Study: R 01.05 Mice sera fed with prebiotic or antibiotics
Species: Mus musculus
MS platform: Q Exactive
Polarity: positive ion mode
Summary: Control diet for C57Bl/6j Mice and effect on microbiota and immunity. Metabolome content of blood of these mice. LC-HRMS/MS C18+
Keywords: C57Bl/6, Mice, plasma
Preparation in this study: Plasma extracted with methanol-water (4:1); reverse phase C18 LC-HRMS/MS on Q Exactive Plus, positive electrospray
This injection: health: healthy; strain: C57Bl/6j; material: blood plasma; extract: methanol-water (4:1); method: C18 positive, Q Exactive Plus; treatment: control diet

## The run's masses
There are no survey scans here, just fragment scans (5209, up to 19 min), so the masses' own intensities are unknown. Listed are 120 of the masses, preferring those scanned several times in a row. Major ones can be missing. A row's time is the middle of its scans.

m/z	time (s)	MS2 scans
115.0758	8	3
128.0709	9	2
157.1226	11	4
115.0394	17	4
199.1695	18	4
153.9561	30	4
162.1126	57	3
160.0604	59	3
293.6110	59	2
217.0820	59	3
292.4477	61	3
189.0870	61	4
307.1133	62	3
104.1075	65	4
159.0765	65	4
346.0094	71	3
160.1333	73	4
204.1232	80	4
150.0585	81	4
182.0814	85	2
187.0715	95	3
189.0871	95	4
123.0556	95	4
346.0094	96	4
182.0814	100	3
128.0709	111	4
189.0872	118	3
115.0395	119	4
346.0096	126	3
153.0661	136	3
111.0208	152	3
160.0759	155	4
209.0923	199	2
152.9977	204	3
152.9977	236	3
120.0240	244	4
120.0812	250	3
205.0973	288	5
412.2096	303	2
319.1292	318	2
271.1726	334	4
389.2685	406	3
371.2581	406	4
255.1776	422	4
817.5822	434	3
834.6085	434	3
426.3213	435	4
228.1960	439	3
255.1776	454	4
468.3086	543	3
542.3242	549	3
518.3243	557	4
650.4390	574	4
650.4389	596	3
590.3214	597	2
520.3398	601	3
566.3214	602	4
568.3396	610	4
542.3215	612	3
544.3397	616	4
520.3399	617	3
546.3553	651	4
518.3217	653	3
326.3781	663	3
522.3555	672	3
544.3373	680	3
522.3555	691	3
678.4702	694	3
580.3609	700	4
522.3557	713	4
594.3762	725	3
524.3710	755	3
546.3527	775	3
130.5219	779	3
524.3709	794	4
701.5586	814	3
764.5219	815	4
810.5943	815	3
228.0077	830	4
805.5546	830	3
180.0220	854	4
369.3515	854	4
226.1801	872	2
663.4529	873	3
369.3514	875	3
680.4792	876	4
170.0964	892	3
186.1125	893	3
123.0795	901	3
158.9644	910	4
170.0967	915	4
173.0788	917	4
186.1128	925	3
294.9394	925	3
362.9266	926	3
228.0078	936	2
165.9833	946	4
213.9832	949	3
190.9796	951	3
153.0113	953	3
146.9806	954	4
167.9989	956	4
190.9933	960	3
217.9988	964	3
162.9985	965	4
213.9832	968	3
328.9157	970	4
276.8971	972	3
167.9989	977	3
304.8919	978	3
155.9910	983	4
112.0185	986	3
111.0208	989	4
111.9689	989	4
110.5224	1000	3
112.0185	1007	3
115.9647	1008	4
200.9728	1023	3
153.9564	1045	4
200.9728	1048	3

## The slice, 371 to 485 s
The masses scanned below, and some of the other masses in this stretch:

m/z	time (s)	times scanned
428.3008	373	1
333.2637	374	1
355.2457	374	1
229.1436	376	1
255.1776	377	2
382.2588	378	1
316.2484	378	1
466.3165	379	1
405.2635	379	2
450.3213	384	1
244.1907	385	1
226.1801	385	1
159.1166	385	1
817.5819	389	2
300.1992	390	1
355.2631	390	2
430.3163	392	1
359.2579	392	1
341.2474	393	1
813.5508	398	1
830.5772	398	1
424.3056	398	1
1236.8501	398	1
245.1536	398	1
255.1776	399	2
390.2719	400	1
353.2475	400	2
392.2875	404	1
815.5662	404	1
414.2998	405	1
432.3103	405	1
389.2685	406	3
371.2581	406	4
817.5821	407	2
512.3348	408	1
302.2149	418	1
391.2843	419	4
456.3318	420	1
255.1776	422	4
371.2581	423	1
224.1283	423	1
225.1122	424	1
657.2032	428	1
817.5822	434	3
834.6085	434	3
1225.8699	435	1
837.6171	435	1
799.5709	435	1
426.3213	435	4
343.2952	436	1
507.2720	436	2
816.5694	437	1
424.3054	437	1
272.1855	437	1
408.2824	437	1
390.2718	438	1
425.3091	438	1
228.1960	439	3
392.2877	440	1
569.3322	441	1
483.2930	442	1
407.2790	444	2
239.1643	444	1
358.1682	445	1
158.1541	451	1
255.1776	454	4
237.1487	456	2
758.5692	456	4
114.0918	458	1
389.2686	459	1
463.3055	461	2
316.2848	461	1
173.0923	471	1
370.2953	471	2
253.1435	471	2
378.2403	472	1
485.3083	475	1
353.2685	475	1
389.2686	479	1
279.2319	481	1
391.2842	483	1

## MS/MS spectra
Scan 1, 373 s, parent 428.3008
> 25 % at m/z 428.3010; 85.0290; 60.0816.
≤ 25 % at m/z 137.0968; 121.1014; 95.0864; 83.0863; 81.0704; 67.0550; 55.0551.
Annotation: [M+H]+ of CAR 16:2;O2, C23H41NO6 (rule-based lipid annotation).
Peak assignments: 428.3010 precursor | 137.0968 C9H13O+ | 121.1014 C9H13+ | 95.0864 C7H11+ | 85.0290 C4H5O2+ | 83.0863 C6H11+ | 81.0704 C6H9+ | 67.0550 C5H7+ | 60.0816 C3H10N+ | 55.0551 C4H7+

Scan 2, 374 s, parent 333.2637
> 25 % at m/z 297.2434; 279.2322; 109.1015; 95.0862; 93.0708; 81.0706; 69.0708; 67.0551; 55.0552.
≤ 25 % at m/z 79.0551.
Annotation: Ion C18H37O5+, likely [M+H]+ of C18H36O5; structure open. Estimated probability 0.98. Class: Fatty Acyls.
Candidates for C18H36O5 [M+H]+, with the chance of each: CCCCCC(O)C(O)CC(O)CCCCCCCCC(=O)O (in silico) (0.05) | 9,10,13-trihydroxystearic acid, CCCCCC(O)CCC(O)C(O)CCCCCCCC(=O)O (0.04) | 9,12,13-trihydroxyoctadecanoic acid, CCCCCC(O)C(O)CCC(O)CCCCCCCC(=O)O (in silico) (0.03) | none of these (0.88)
Peak assignments: 297.2434 C18H33O3+ (2 H2O lost) | 279.2322 C18H31O2+ (3 H2O lost) | 109.1015 C8H13+ | 95.0862 C7H11+ | 93.0708 C7H9+ | 81.0706 C6H9+ | 79.0551 C6H7+ | 69.0708 C5H9+ | 67.0551 C5H7+ | 55.0552 C4H7+

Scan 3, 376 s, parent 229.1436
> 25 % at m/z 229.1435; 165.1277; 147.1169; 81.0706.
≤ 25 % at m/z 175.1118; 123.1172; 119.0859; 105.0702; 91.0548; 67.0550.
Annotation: Lipid FA 12:2;O2 (C12H20O4, [M+H]+), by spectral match. Compound class: fatty acid.
Peak assignments: 229.1435 precursor | 175.1118 C12H15O+ (3 H2O lost) | 165.1277 C11H17O+ (CH2O2 + H2O lost) | 147.1169 C11H15+ | 123.1172 C9H15+ (C3H6O4 lost) | 119.0859 C9H11+ | 105.0702 C8H9+ | 91.0548 C7H7+ | 81.0706 C6H9+ (C6H12O4 lost) | 67.0550 C5H7+ (C7H14O4 lost)

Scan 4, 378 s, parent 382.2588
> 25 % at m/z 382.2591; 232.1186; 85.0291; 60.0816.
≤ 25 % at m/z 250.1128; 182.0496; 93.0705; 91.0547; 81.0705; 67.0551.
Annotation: [M+H]+ of CAR 14:3;O, C21H35NO5 (rule-based lipid annotation).
Peak assignments: 382.2591 precursor | 232.1186 C10H18NO5+ (C11H18 lost) | 93.0705 C7H9+ | 91.0547 C7H7+ | 85.0291 C4H5O2+ | 81.0705 C6H9+ | 67.0551 C5H7+ | 60.0816 C3H10N+

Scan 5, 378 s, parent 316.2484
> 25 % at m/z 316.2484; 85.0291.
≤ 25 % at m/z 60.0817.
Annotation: The ion is C17H34NO4+. Estimated probability 1.00. Class: Fatty Acyls.
Peak assignments: 316.2484 precursor | 85.0291 C4H5O2+ | 60.0817 C3H10N+

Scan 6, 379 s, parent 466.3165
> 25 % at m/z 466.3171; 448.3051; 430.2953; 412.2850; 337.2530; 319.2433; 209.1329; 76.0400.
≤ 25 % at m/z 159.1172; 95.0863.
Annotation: Putatively glycocholic acid (C26H43NO6, [M+H]+): CC(CCC(=O)NCC(=O)O)C1CCC2C3C(O)CC4CC(O)CCC4(C)C3CC(O)C12C. Compound class: Lipids and lipid-like molecules > Steroids and steroid derivatives.
Peak assignments: 466.3171 precursor | 412.2850 C26H38NO3+ (3 H2O lost) | 337.2530 C24H33O+ | 319.2433 C24H31+ | 209.1329 C16H17+ | 159.1172 C12H15+ | 95.0863 C7H11+ | 76.0400 C2H6NO2+

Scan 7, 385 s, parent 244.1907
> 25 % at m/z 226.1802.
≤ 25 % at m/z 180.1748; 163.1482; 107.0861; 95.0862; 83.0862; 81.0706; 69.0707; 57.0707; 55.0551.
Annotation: Ion C13H26NO3+, likely [M+H]+ of C13H25NO3; structure open. Estimated probability 0.98. Class: Fatty Acyls.
Candidates for C13H25NO3 [M+H]+, with the chance of each: 13-amino-13-oxotridecanoic acid, NC(=O)CCCCCCCCCCCC(=O)O (in silico) (0.21) | none of these (0.79)
Peak assignments: 226.1802 C13H24NO2+ (H2O lost) | 180.1748 C12H22N+ (CH2O2 + H2O lost) | 163.1482 C12H19+ | 107.0861 C8H11+ | 95.0862 C7H11+ (C6H15NO3 lost) | 83.0862 C6H11+ (C7H15NO3 lost) | 81.0706 C6H9+ (C7H17NO3 lost) | 69.0707 C5H9+ (C8H17NO3 lost) | 57.0707 C4H9+ (C9H17NO3 lost) | 55.0551 C4H7+ (C9H19NO3 lost)

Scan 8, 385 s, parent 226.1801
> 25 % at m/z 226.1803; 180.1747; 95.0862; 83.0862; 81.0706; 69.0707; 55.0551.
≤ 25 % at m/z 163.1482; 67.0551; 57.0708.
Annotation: Comes out with scan 7, and together they fit one molecule, C13H25NO3, as [M+H]+ there and [M+H-H2O]+ here. So this ion is probably C13H24NO2+.
Peak assignments: 226.1803 precursor | 180.1747 C12H22N+ (CH2O2 lost) | 163.1482 C12H19+ (CH5NO2 lost) | 95.0862 C7H11+ (C6H13NO2 lost) | 83.0862 C6H11+ (C7H13NO2 lost) | 81.0706 C6H9+ (C7H15NO2 lost) | 69.0707 C5H9+ (C8H15NO2 lost) | 67.0551 C5H7+ (C8H17NO2 lost) | 57.0708 C4H9+ (C9H15NO2 lost) | 55.0551 C4H7+ (C9H17NO2 lost)

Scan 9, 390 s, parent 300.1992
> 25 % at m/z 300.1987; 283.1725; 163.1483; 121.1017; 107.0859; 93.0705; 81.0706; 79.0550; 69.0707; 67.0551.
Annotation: The ion is C16H30NO2S+. Estimated probability 0.93.
Peak assignments: 300.1987 precursor | 163.1483 C12H19+ (C4H11NO2S lost) | 121.1017 C9H13+ (C7H17NO2S lost) | 107.0859 C8H11+ (C8H19NO2S lost) | 93.0705 C7H9+ | 81.0706 C6H9+ | 79.0550 C6H7+ | 69.0707 C5H9+ | 67.0551 C5H7+

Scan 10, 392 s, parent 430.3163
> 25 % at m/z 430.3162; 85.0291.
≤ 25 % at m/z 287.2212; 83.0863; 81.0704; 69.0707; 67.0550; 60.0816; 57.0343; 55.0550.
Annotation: Fragments are those of a acylcarnitine. Mass fits CAR 16:1;O2, C23H43NO6, as [M+H]+.
Peak assignments: 430.3162 precursor | 85.0291 C4H5O2+ | 81.0704 C6H9+ | 69.0707 C5H9+ | 60.0816 C3H10N+ | 57.0343 C3H5O+

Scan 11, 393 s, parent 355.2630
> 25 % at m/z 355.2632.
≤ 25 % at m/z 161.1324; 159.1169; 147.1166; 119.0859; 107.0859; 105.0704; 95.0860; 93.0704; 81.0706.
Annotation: The ion is C24H35O2+. Estimated probability 1.00. Class: Steroids and steroid derivatives.
Candidates for C24H38O4 [M+H-2H2O]+, with the chance of each: Apocholic acid, CC(CCC(=O)O)C1CCC2=C3CCC4CC(O)CCC4(C)C3CC(O)C21C (0.33) | CC(CCC(=O)O)C1CCC2C3C(O)CC4CCC=CC4(C)C3CC(O)C12C (0.11) | none of these (0.56)
Peak assignments: 355.2632 precursor | 161.1324 C12H17+ (C12H18O2 lost) | 159.1169 C12H15+ (C12H20O2 lost) | 147.1166 C11H15+ | 119.0859 C9H11+ | 107.0859 C8H11+ | 105.0704 C8H9+ | 95.0860 C7H11+ | 93.0704 C7H9+ | 81.0706 C6H9+

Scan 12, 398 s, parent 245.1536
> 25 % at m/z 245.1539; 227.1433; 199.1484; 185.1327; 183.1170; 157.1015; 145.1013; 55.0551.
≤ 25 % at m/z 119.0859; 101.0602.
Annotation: The ion is C16H21O2+. Estimated probability 0.99.
Peak assignments: 245.1539 precursor | 227.1433 C16H19O+ (H2O lost) | 199.1484 C15H19+ (CH2O2 lost) | 185.1327 C14H17+ (C2H4O2 lost) | 183.1170 C14H15+ (C2H6O2 lost) | 157.1015 C12H13+ (C4H8O2 lost) | 145.1013 C11H13+ (C5H8O2 lost) | 119.0859 C9H11+ (C7H10O2 lost) | 101.0602 C5H9O2+ (C11H12 lost) | 55.0551 C4H7+ (C12H14O2 lost)

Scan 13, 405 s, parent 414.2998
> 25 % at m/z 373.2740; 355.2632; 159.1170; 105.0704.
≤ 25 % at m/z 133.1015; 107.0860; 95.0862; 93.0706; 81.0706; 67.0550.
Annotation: The ion is C26H40NO3+. Estimated probability 0.97. Class: Steroids and steroid derivatives.
Peak assignments: 373.2740 C24H37O3+ (C2H3N lost) | 159.1170 C12H15+ | 133.1015 C10H13+ | 107.0860 C8H11+ | 105.0704 C8H9+ | 95.0862 C7H11+ | 93.0706 C7H9+ | 81.0706 C6H9+ | 67.0550 C5H7+

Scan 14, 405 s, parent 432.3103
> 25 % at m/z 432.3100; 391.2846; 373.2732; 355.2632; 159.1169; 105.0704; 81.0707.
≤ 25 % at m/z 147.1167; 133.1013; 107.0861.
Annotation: The ion is C26H42NO4+. Estimated probability 0.96. Class: Steroids and steroid derivatives.
Peak assignments: 432.3100 precursor | 391.2846 C24H39O4+ (C2H3N lost) | 159.1169 C12H15+ | 147.1167 C11H15+ | 133.1013 C10H13+ | 107.0861 C8H11+ | 105.0704 C8H9+ | 81.0707 C6H9+

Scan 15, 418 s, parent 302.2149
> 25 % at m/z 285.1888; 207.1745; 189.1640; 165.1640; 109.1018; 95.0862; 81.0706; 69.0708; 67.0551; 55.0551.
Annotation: Tentative composition C16H32NO2S+. Estimated probability 0.81.
Peak assignments: 285.1888 C16H29O2S+ (NH3 lost) | 207.1745 C14H23O+ | 189.1640 C14H21+ | 165.1640 C12H21+ (C4H11NO2S lost) | 109.1018 C8H13+ (C8H19NO2S lost) | 95.0862 C7H11+ | 81.0706 C6H9+ | 69.0708 C5H9+ | 67.0551 C5H7+ | 55.0551 C4H7+

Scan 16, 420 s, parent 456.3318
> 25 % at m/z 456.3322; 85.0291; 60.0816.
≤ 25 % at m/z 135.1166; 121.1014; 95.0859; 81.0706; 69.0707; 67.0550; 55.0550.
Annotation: acylcarnitine; CAR 18:2;O2; C25H45NO6; [M+H]+.
Peak assignments: 456.3322 precursor | 135.1166 C10H15+ | 121.1014 C9H13+ | 95.0859 C7H11+ | 85.0291 C4H5O2+ | 81.0706 C6H9+ | 69.0707 C5H9+ | 67.0550 C5H7+ | 60.0816 C3H10N+ | 55.0550 C4H7+

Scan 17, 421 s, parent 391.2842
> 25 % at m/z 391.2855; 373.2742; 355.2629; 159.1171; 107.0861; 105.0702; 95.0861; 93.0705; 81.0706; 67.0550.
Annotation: Ion C24H39O4+, likely [M+H]+ of C24H38O4; structure open. Estimated probability 0.78. Class: Steroids and steroid derivatives.
Candidates for C24H38O4 [M+H]+, with the chance of each: CC(CCC(=O)O)C1CCC2C3CC(=O)C4CC(O)CCC4(C)C3CCC12C (0.09) | 3beta,7beta-Dihydroxychol-5-en-24-oic Acid, CC(CCC(=O)O)C1CCC2C3C(O)C=C4CC(O)CCC4(C)C3CCC12C (0.05) | none of these (0.86)
Peak assignments: 391.2855 precursor | 373.2742 C24H37O3+ (H2O lost) | 159.1171 C12H15+ | 107.0861 C8H11+ | 105.0702 C8H9+ | 95.0861 C7H11+ | 93.0705 C7H9+ | 81.0706 C6H9+ | 67.0550 C5H7+

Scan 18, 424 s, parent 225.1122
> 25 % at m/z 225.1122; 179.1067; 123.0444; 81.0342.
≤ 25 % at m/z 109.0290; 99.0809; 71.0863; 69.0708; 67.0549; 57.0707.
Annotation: Ion C12H17O4+, likely [M+H]+ of C12H16O4; structure open. Estimated probability 0.99.
Peak assignments: 225.1122 precursor | 179.1067 C11H15O2+ (CH2O2 lost) | 123.0444 C7H7O2+ (C5H10O2 lost) | 109.0290 C6H5O2+ (C6H12O2 lost) | 81.0342 C5H5O+ (C7H12O3 lost) | 71.0863 C5H11+ (C7H6O4 lost) | 69.0708 C5H9+ (C7H8O4 lost) | 57.0707 C4H9+ (C8H8O4 lost)

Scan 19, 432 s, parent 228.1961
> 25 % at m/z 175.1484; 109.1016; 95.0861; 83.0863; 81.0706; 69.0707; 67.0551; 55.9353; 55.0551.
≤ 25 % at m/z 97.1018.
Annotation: The ion is C13H26NO2+. Estimated probability 1.00.
Peak assignments: 175.1484 C13H19+ (2 H2O + NH3 lost) | 109.1016 C8H13+ (C5H13NO2 lost) | 97.1018 C7H13+ (C6H13NO2 lost) | 95.0861 C7H11+ (C6H15NO2 lost) | 83.0863 C6H11+ (C7H15NO2 lost) | 81.0706 C6H9+ (C7H17NO2 lost) | 69.0707 C5H9+ (C8H17NO2 lost) | 67.0551 C5H7+ (C8H19NO2 lost) | 55.0551 C4H7+ (C9H19NO2 lost)

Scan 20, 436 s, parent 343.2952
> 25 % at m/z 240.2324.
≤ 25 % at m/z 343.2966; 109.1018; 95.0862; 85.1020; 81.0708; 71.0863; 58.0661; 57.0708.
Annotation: Lauramidopropyl betaine, C19H38N2O3, [M+H]+, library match (level 2). SMILES CCCCCCCCCCCC(=O)NCCC[N+](C)(C)CC(=O)[O-] Chain isomers are possible.
Peak assignments: 343.2966 precursor | 240.2324 C15H30NO+ (C4H9NO2 lost) | 109.1018 C8H13+ | 95.0862 C7H11+ | 85.1020 C6H13+ | 81.0708 C6H9+ | 71.0863 C5H11+ | 58.0661 C3H8N+ | 57.0708 C4H9+

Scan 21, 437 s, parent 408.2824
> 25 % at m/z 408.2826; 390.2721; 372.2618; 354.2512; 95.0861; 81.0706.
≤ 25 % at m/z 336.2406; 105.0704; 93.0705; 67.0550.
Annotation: The ion is C24H39O5+. The selected precursor is its M+1 isotope peak.

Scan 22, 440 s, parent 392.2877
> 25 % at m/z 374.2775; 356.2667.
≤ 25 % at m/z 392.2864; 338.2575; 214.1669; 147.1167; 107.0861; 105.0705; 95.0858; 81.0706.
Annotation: The ion is C24H39O4+. The selected precursor is its M+1 isotope peak.

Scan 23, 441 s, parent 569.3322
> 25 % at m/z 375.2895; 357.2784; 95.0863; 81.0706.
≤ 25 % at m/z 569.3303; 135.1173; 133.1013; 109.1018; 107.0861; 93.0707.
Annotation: The ion is C30H49O10+. Estimated probability 1.00.
Peak assignments: 569.3303 precursor | 135.1173 C10H15+ | 133.1013 C10H13+ | 109.1018 C8H13+ | 107.0861 C8H11+ | 95.0863 C7H11+ | 93.0707 C7H9+ | 81.0706 C6H9+

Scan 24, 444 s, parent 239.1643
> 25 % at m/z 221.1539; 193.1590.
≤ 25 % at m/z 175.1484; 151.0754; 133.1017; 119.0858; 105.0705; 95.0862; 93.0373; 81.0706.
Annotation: [M+H]+, C14H22O3, CCCCCc1oc(CCC(=O)O)c(C)c1C, 3,4-Dimethyl-5-pentyl-2-furanpropanoic acid [level 2].
Peak assignments: 221.1539 C14H21O2+ (H2O lost) | 193.1590 C13H21O+ (CH2O2 lost) | 175.1484 C13H19+ (CH2O2 + H2O lost) | 151.0754 C9H11O2+ (C5H12O lost) | 133.1017 C10H13+ (C4H10O3 lost) | 119.0858 C9H11+ (C5H12O3 lost) | 105.0705 C8H9+ (C6H14O3 lost) | 95.0862 C7H11+ (C7H12O3 lost) | 81.0706 C6H9+ (C8H14O3 lost)

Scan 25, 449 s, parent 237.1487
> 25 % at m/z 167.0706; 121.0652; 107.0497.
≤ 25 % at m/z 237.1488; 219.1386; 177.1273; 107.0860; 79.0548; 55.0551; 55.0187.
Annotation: The ion is C14H21O3+. Estimated probability 1.00.
Peak assignments: 237.1488 precursor | 219.1386 C14H19O2+ (H2O lost) | 177.1273 C12H17O+ (C2H4O2 lost) | 167.0706 C9H11O3+ (C5H10 lost) | 121.0652 C8H9O+ (C6H12O2 lost) | 107.0860 C8H11+ (C6H10O3 lost) | 107.0497 C7H7O+ (C7H14O2 lost) | 79.0548 C6H7+ (C8H14O3 lost) | 55.0551 C4H7+ (C10H14O3 lost) | 55.0187 C3H3O+ (C11H18O2 lost)

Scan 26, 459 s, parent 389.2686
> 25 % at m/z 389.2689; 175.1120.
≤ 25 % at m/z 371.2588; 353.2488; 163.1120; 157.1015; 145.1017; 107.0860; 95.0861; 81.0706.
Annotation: Ion C24H37O4+, likely [M+H]+ of C24H36O4; structure open. Estimated probability 0.82. Class: Steroids and steroid derivatives.
Candidates for C24H36O4 [M+H]+, with the chance of each: 3beta-Hydroxy-7-oxochol-5-en-24-oic Acid, CC(CCC(=O)O)C1CCC2C3C(=O)C=C4CC(O)CCC4(C)C3CCC12C (0.30) | CC(CCC(=O)O)C1CCC2C3C(=O)CC4CCCCC4(C)C3C(=O)CC12C (0.08) | 3beta-Hydroxy-11-oxo-5beta-chol-8-en-24-oic Acid, CC(CCC(=O)O)C1CCC2C3=C(C(=O)CC21C)C1(C)CCC(O)CC1CC3 (0.05) | CC(CCC(=O)O)C1CCC2C3CC(=O)C4CC(O)CCC4(C)C3=CCC12C (in silico) (0.04) | CC(CCC(=O)O)C1CCC2C3CCC4CCC(=O)C(=O)C4(C)C3CCC12C (0.03) | none of these (0.50)
Peak assignments: 389.2689 precursor | 371.2588 C24H35O3+ (H2O lost) | 353.2488 C24H33O2+ (2 H2O lost) | 175.1120 C12H15O+ | 163.1120 C11H15O+ | 157.1015 C12H13+ | 145.1017 C11H13+ | 107.0860 C8H11+ | 95.0861 C7H11+ | 81.0706 C6H9+

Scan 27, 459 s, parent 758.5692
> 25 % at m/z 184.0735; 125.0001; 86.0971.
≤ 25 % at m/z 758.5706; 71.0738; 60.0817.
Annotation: Fragments are those of a phosphatidylcholine. Mass fits PC 34:2, C42H80NO8P, as [M+H]+. Sum composition; the individual chains are not resolved.
Peak assignments: 758.5706 precursor | 184.0735 C5H15NO4P+ | 125.0001 C2H6O4P+ | 86.0971 C5H12N+ | 60.0817 C3H10N+

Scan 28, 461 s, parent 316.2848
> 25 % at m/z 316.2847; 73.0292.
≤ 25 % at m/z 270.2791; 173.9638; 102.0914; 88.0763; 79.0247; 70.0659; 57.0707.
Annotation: The ion is C18H38NO3+. Estimated probability 0.99.
Peak assignments: 316.2847 precursor | 102.0914 C5H12NO+ | 88.0763 C4H10NO+ | 73.0292 C3H5O2+ | 70.0659 C4H8N+ | 57.0707 C4H9+

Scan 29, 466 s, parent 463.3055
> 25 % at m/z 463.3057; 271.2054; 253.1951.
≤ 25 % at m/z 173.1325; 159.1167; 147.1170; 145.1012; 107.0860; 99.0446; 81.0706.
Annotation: Ion C27H43O6+, likely [M+H]+ of C27H42O6; structure open.

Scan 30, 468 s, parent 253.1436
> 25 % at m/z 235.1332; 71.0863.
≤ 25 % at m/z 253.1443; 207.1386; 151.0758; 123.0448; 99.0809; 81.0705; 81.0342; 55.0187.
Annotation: Ion C14H21O4+, likely [M+H]+ of C14H20O4; structure open. Estimated probability 0.96.
Peak assignments: 253.1443 precursor | 235.1332 C14H19O3+ (H2O lost) | 207.1386 C13H19O2+ (CH2O2 lost) | 151.0758 C9H11O2+ (C5H10O2 lost) | 123.0448 C7H7O2+ (C7H14O2 lost) | 99.0809 C6H11O+ (C8H10O3 lost) | 81.0705 C6H9+ (C8H12O4 lost) | 81.0342 C5H5O+ (C9H16O3 lost) | 71.0863 C5H11+ (C9H10O4 lost) | 55.0187 C3H3O+ (C11H18O3 lost)

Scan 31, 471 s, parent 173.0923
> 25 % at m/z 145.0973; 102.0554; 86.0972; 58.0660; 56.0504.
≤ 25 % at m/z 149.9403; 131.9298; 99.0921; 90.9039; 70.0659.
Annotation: The ion is C7H13N2O3+. Estimated probability 0.99. Class: Carboxylic acids and derivatives.
Peak assignments: 145.0973 C6H13N2O2+ (CO lost) | 102.0554 C4H8NO2+ (C3H5NO lost) | 99.0921 C5H11N2+ (C2H2O3 lost) | 86.0972 C5H12N+ (C2HNO3 lost) | 70.0659 C4H8N+ (C3H5NO3 lost) | 58.0660 C3H8N+ (C4H5NO3 lost) | 56.0504 C3H6N+ (C4H7NO3 lost)

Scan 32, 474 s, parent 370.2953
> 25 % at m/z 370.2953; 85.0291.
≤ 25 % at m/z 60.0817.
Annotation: Lipid: CAR 14:1 (C21H39NO4, [M+H]+).
Peak assignments: 370.2953 precursor | 85.0291 C4H5O2+ | 60.0817 C3H10N+

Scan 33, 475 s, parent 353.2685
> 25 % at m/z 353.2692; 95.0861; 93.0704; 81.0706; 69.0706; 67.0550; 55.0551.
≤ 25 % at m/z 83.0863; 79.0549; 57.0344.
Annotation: Probably MG 18:3, C21H36O4, as [M+H]+. Estimated probability 0.76.
Peak assignments: 353.2692 precursor | 95.0861 C7H11+ | 93.0704 C7H9+ | 83.0863 C6H11+ | 81.0706 C6H9+ | 79.0549 C6H7+ | 69.0706 C5H9+ | 67.0550 C5H7+ | 57.0344 C3H5O+ | 55.0551 C4H7+

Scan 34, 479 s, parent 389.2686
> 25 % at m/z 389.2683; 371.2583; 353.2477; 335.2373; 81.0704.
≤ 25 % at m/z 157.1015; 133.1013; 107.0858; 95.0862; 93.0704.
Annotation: The ion is C24H37O4+. Estimated probability 0.99. Class: Steroids and steroid derivatives.
Peak assignments: 389.2683 precursor | 335.2373 C24H31O+ (3 H2O lost) | 157.1015 C12H13+ | 133.1013 C10H13+ | 107.0858 C8H11+ | 95.0862 C7H11+ | 93.0704 C7H9+ | 81.0704 C6H9+

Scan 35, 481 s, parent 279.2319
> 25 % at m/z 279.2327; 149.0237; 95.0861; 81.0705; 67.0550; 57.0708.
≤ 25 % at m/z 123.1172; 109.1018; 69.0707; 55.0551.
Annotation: The ion is C18H31O2+. Estimated probability 1.00. Class: Fatty Acyls.
Peak assignments: 279.2327 precursor | 123.1172 C9H15+ (C9H16O2 lost) | 109.1018 C8H13+ (C10H18O2 lost) | 95.0861 C7H11+ (C11H20O2 lost) | 81.0705 C6H9+ (C12H22O2 lost) | 69.0707 C5H9+ | 67.0550 C5H7+ | 57.0708 C4H9+ | 55.0551 C4H7+

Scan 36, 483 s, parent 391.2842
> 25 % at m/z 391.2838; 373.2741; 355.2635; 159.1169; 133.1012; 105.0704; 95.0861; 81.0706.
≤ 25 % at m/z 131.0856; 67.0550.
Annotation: Ion C24H39O4+, likely [M+H]+ of C24H38O4; structure open. Estimated probability 0.78. Class: Steroids and steroid derivatives.
Candidates for C24H38O4 [M+H]+, with the chance of each: CC(CCC(=O)O)C1CCC2C3CC(=O)C4CC(O)CCC4(C)C3CCC12C (0.09) | 3beta,7beta-Dihydroxychol-5-en-24-oic Acid, CC(CCC(=O)O)C1CCC2C3C(O)C=C4CC(O)CCC4(C)C3CCC12C (0.05) | none of these (0.86)
Peak assignments: 391.2838 precursor | 373.2741 C24H37O3+ (H2O lost) | 355.2635 C24H35O2+ (2 H2O lost) | 159.1169 C12H15+ | 133.1012 C10H13+ | 131.0856 C10H11+ | 105.0704 C8H9+ | 95.0861 C7H11+ | 81.0706 C6H9+ | 67.0550 C5H7+

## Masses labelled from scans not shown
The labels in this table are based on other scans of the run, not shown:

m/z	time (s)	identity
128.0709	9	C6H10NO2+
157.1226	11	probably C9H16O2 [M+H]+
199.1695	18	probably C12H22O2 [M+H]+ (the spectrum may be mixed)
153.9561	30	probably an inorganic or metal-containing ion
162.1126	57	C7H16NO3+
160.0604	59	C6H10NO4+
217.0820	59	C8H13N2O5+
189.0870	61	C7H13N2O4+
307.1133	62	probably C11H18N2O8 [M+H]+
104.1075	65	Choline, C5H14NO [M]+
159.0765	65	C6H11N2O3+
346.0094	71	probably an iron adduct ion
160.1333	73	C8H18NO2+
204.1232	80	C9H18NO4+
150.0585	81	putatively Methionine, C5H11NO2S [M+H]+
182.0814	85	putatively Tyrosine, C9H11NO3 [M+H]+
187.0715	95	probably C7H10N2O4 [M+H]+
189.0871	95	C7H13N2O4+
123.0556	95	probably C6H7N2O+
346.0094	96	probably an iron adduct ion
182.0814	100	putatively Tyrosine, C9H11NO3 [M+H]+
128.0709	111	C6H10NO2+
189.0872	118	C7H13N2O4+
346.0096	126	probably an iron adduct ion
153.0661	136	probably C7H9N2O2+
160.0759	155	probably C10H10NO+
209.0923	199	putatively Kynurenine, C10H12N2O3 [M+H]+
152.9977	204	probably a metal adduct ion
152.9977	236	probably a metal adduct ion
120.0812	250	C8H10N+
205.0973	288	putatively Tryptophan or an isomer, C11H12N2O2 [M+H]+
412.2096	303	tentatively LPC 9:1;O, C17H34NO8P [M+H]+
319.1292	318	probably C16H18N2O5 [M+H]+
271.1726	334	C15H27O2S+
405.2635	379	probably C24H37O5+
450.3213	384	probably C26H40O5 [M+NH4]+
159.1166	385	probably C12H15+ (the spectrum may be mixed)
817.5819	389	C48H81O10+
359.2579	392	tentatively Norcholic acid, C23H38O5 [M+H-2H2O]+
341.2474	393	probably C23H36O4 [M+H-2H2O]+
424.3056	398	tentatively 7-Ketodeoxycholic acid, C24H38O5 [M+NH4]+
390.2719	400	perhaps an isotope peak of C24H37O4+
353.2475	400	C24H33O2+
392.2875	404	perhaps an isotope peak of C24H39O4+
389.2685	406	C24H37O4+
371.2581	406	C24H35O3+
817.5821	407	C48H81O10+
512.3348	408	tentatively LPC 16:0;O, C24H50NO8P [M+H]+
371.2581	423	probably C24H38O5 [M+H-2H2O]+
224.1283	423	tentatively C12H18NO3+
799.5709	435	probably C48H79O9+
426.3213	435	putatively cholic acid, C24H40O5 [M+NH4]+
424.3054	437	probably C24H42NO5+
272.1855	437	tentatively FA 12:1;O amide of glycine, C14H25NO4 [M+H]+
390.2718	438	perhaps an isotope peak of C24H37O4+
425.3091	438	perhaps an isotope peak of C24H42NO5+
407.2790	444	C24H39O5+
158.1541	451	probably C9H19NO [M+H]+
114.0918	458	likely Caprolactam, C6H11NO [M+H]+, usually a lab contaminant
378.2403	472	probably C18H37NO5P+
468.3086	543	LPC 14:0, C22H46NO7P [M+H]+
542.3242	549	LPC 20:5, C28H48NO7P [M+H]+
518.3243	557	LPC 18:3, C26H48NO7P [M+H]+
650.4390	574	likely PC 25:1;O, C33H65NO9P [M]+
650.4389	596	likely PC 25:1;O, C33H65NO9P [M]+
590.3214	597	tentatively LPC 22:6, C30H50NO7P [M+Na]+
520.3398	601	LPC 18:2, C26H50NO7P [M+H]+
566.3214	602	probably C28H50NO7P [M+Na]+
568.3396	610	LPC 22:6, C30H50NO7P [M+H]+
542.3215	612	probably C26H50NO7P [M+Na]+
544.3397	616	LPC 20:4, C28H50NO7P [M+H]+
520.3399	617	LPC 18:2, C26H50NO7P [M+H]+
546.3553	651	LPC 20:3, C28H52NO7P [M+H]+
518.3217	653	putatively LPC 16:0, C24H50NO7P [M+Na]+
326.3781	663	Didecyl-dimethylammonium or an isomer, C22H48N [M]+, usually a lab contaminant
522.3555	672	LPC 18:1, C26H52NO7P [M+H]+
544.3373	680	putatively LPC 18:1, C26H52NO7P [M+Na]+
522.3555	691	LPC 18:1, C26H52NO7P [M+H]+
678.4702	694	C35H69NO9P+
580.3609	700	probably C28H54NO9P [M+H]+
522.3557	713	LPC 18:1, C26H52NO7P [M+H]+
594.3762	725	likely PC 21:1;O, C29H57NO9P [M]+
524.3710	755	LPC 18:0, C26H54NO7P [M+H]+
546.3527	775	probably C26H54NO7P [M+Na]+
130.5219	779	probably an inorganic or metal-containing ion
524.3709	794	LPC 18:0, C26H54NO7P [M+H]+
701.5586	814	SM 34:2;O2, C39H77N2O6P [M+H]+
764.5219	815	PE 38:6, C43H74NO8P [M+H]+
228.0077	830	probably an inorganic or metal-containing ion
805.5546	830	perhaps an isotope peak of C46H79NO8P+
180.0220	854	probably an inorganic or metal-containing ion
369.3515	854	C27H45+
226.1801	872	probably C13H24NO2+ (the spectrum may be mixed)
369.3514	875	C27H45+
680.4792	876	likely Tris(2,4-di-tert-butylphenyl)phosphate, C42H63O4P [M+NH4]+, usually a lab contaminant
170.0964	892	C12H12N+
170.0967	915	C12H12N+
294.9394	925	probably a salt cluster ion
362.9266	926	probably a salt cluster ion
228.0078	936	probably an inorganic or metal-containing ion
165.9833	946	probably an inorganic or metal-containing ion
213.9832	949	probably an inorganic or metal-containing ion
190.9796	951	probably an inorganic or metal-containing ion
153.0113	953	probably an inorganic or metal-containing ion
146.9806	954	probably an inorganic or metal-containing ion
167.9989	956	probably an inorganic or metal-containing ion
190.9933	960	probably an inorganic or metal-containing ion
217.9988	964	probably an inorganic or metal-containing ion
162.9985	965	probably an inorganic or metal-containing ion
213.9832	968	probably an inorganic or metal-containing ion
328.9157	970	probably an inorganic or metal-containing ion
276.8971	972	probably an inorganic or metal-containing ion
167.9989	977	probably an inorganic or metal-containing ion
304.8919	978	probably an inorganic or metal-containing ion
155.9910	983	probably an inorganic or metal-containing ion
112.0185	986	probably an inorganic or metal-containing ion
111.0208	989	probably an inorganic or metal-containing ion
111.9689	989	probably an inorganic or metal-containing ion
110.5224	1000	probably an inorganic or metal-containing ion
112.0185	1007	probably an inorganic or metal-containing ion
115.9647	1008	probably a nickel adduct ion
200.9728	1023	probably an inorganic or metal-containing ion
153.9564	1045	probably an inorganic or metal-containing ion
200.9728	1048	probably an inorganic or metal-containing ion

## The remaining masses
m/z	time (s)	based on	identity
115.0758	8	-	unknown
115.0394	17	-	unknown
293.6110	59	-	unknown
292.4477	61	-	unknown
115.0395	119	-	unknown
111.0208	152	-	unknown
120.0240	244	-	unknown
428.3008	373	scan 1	CAR 16:2;O2, C23H41NO6 [M+H]+
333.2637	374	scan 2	probably C18H36O5 [M+H]+
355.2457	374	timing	probably [M+Na]+ of the molecule that gives 333.2637 (C18H36O5)
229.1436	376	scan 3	putatively FA 12:2;O2, C12H20O4 [M+H]+
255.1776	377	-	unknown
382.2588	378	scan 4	CAR 14:3;O, C21H35NO5 [M+H]+
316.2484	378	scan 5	C17H34NO4+
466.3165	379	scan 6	putatively glycocholic acid, C26H43NO6 [M+H]+
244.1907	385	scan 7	probably C13H25NO3 [M+H]+
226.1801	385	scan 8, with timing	probably [M+H-H2O]+ of the molecule that gives 244.1907 (C13H25NO3)
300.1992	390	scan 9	C16H30NO2S+
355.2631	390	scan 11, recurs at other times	C24H35O2+ (perhaps background, or a peak's tail)
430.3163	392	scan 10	CAR 16:1;O2, C23H43NO6 [M+H]+
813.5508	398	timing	probably [2M+H]+ of the molecule that gives 424.3056 (tentatively 7-Ketodeoxycholic acid)
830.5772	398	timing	probably [2M+NH4]+ of the molecule that gives 424.3056 (tentatively 7-Ketodeoxycholic acid)
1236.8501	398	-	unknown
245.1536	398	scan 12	C16H21O2+
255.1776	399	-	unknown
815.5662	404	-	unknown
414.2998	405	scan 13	C26H40NO3+
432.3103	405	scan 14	C26H42NO4+
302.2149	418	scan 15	tentatively C16H32NO2S+
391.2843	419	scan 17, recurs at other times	probably C24H38O4 [M+H]+ (perhaps background, or a peak's tail)
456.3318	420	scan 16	CAR 18:2;O2, C25H45NO6 [M+H]+
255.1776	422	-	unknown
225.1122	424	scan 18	probably C12H16O4 [M+H]+
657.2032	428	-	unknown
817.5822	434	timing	probably [2M+H]+ of the molecule that gives 426.3213 (putatively cholic acid)
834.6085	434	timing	probably [2M+NH4]+ of the molecule that gives 426.3213 (putatively cholic acid)
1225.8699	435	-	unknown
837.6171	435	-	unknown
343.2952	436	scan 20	putatively Lauramidopropyl betaine or an isomer, C19H38N2O3 [M+H]+, usually a lab contaminant
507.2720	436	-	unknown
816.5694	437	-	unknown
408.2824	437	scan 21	perhaps an isotope peak of C24H39O5+
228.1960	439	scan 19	C13H26NO2+
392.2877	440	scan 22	perhaps an isotope peak of C24H39O4+
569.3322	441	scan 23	C30H49O10+
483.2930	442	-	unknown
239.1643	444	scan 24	putatively 3,4-Dimethyl-5-pentyl-2-furanpropanoic acid, C14H22O3 [M+H]+
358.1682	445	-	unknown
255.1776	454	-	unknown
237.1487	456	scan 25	C14H21O3+
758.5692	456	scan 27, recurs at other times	PC 34:2, C42H80NO8P [M+H]+ (perhaps background, or a peak's tail)
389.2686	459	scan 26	probably C24H36O4 [M+H]+
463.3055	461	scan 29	probably C27H42O6 [M+H]+
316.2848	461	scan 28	C18H38NO3+
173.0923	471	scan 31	C7H13N2O3+
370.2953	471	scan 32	CAR 14:1, C21H39NO4 [M+H]+
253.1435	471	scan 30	probably C14H20O4 [M+H]+
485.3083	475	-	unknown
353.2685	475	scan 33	likely MG 18:3, C21H36O4 [M+H]+
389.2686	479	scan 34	C24H37O4+
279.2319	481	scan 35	C18H31O2+
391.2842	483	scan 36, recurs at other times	probably C24H38O4 [M+H]+ (perhaps background, or a peak's tail)
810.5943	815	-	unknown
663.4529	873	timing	probably [M+H]+ of the molecule that gives 680.4792 (likely Tris(2,4-di-tert-butylphenyl)phosphate), usually a lab contaminant
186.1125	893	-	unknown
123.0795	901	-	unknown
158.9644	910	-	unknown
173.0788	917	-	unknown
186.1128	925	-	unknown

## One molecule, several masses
- At 374 s, 2 masses probably come from one molecule, C18H36O5: 333.2637 [M+H]+ and 355.2457 [M+Na]+.
- At 385 s, 2 masses probably come from one molecule, C13H25NO3: 244.1907 [M+H]+ and 226.1801 [M+H-H2O]+.
- At 398 s, 3 masses probably come from one molecule, tentatively 7-Ketodeoxycholic acid (C24H38O5): 424.3056 [M+NH4]+, 813.5508 [2M+H]+ and 830.5772 [2M+NH4]+.
- At 435 s, 3 masses probably come from one molecule, putatively cholic acid (C24H40O5): 426.3213 [M+NH4]+, 817.5822 [2M+H]+ and 834.6085 [2M+NH4]+.
- At 876 s, 2 masses probably come from one molecule, likely Tris(2,4-di-tert-butylphenyl)phosphate (C42H63O4P), usually a lab contaminant: 680.4792 [M+NH4]+ and 663.4529 [M+H]+.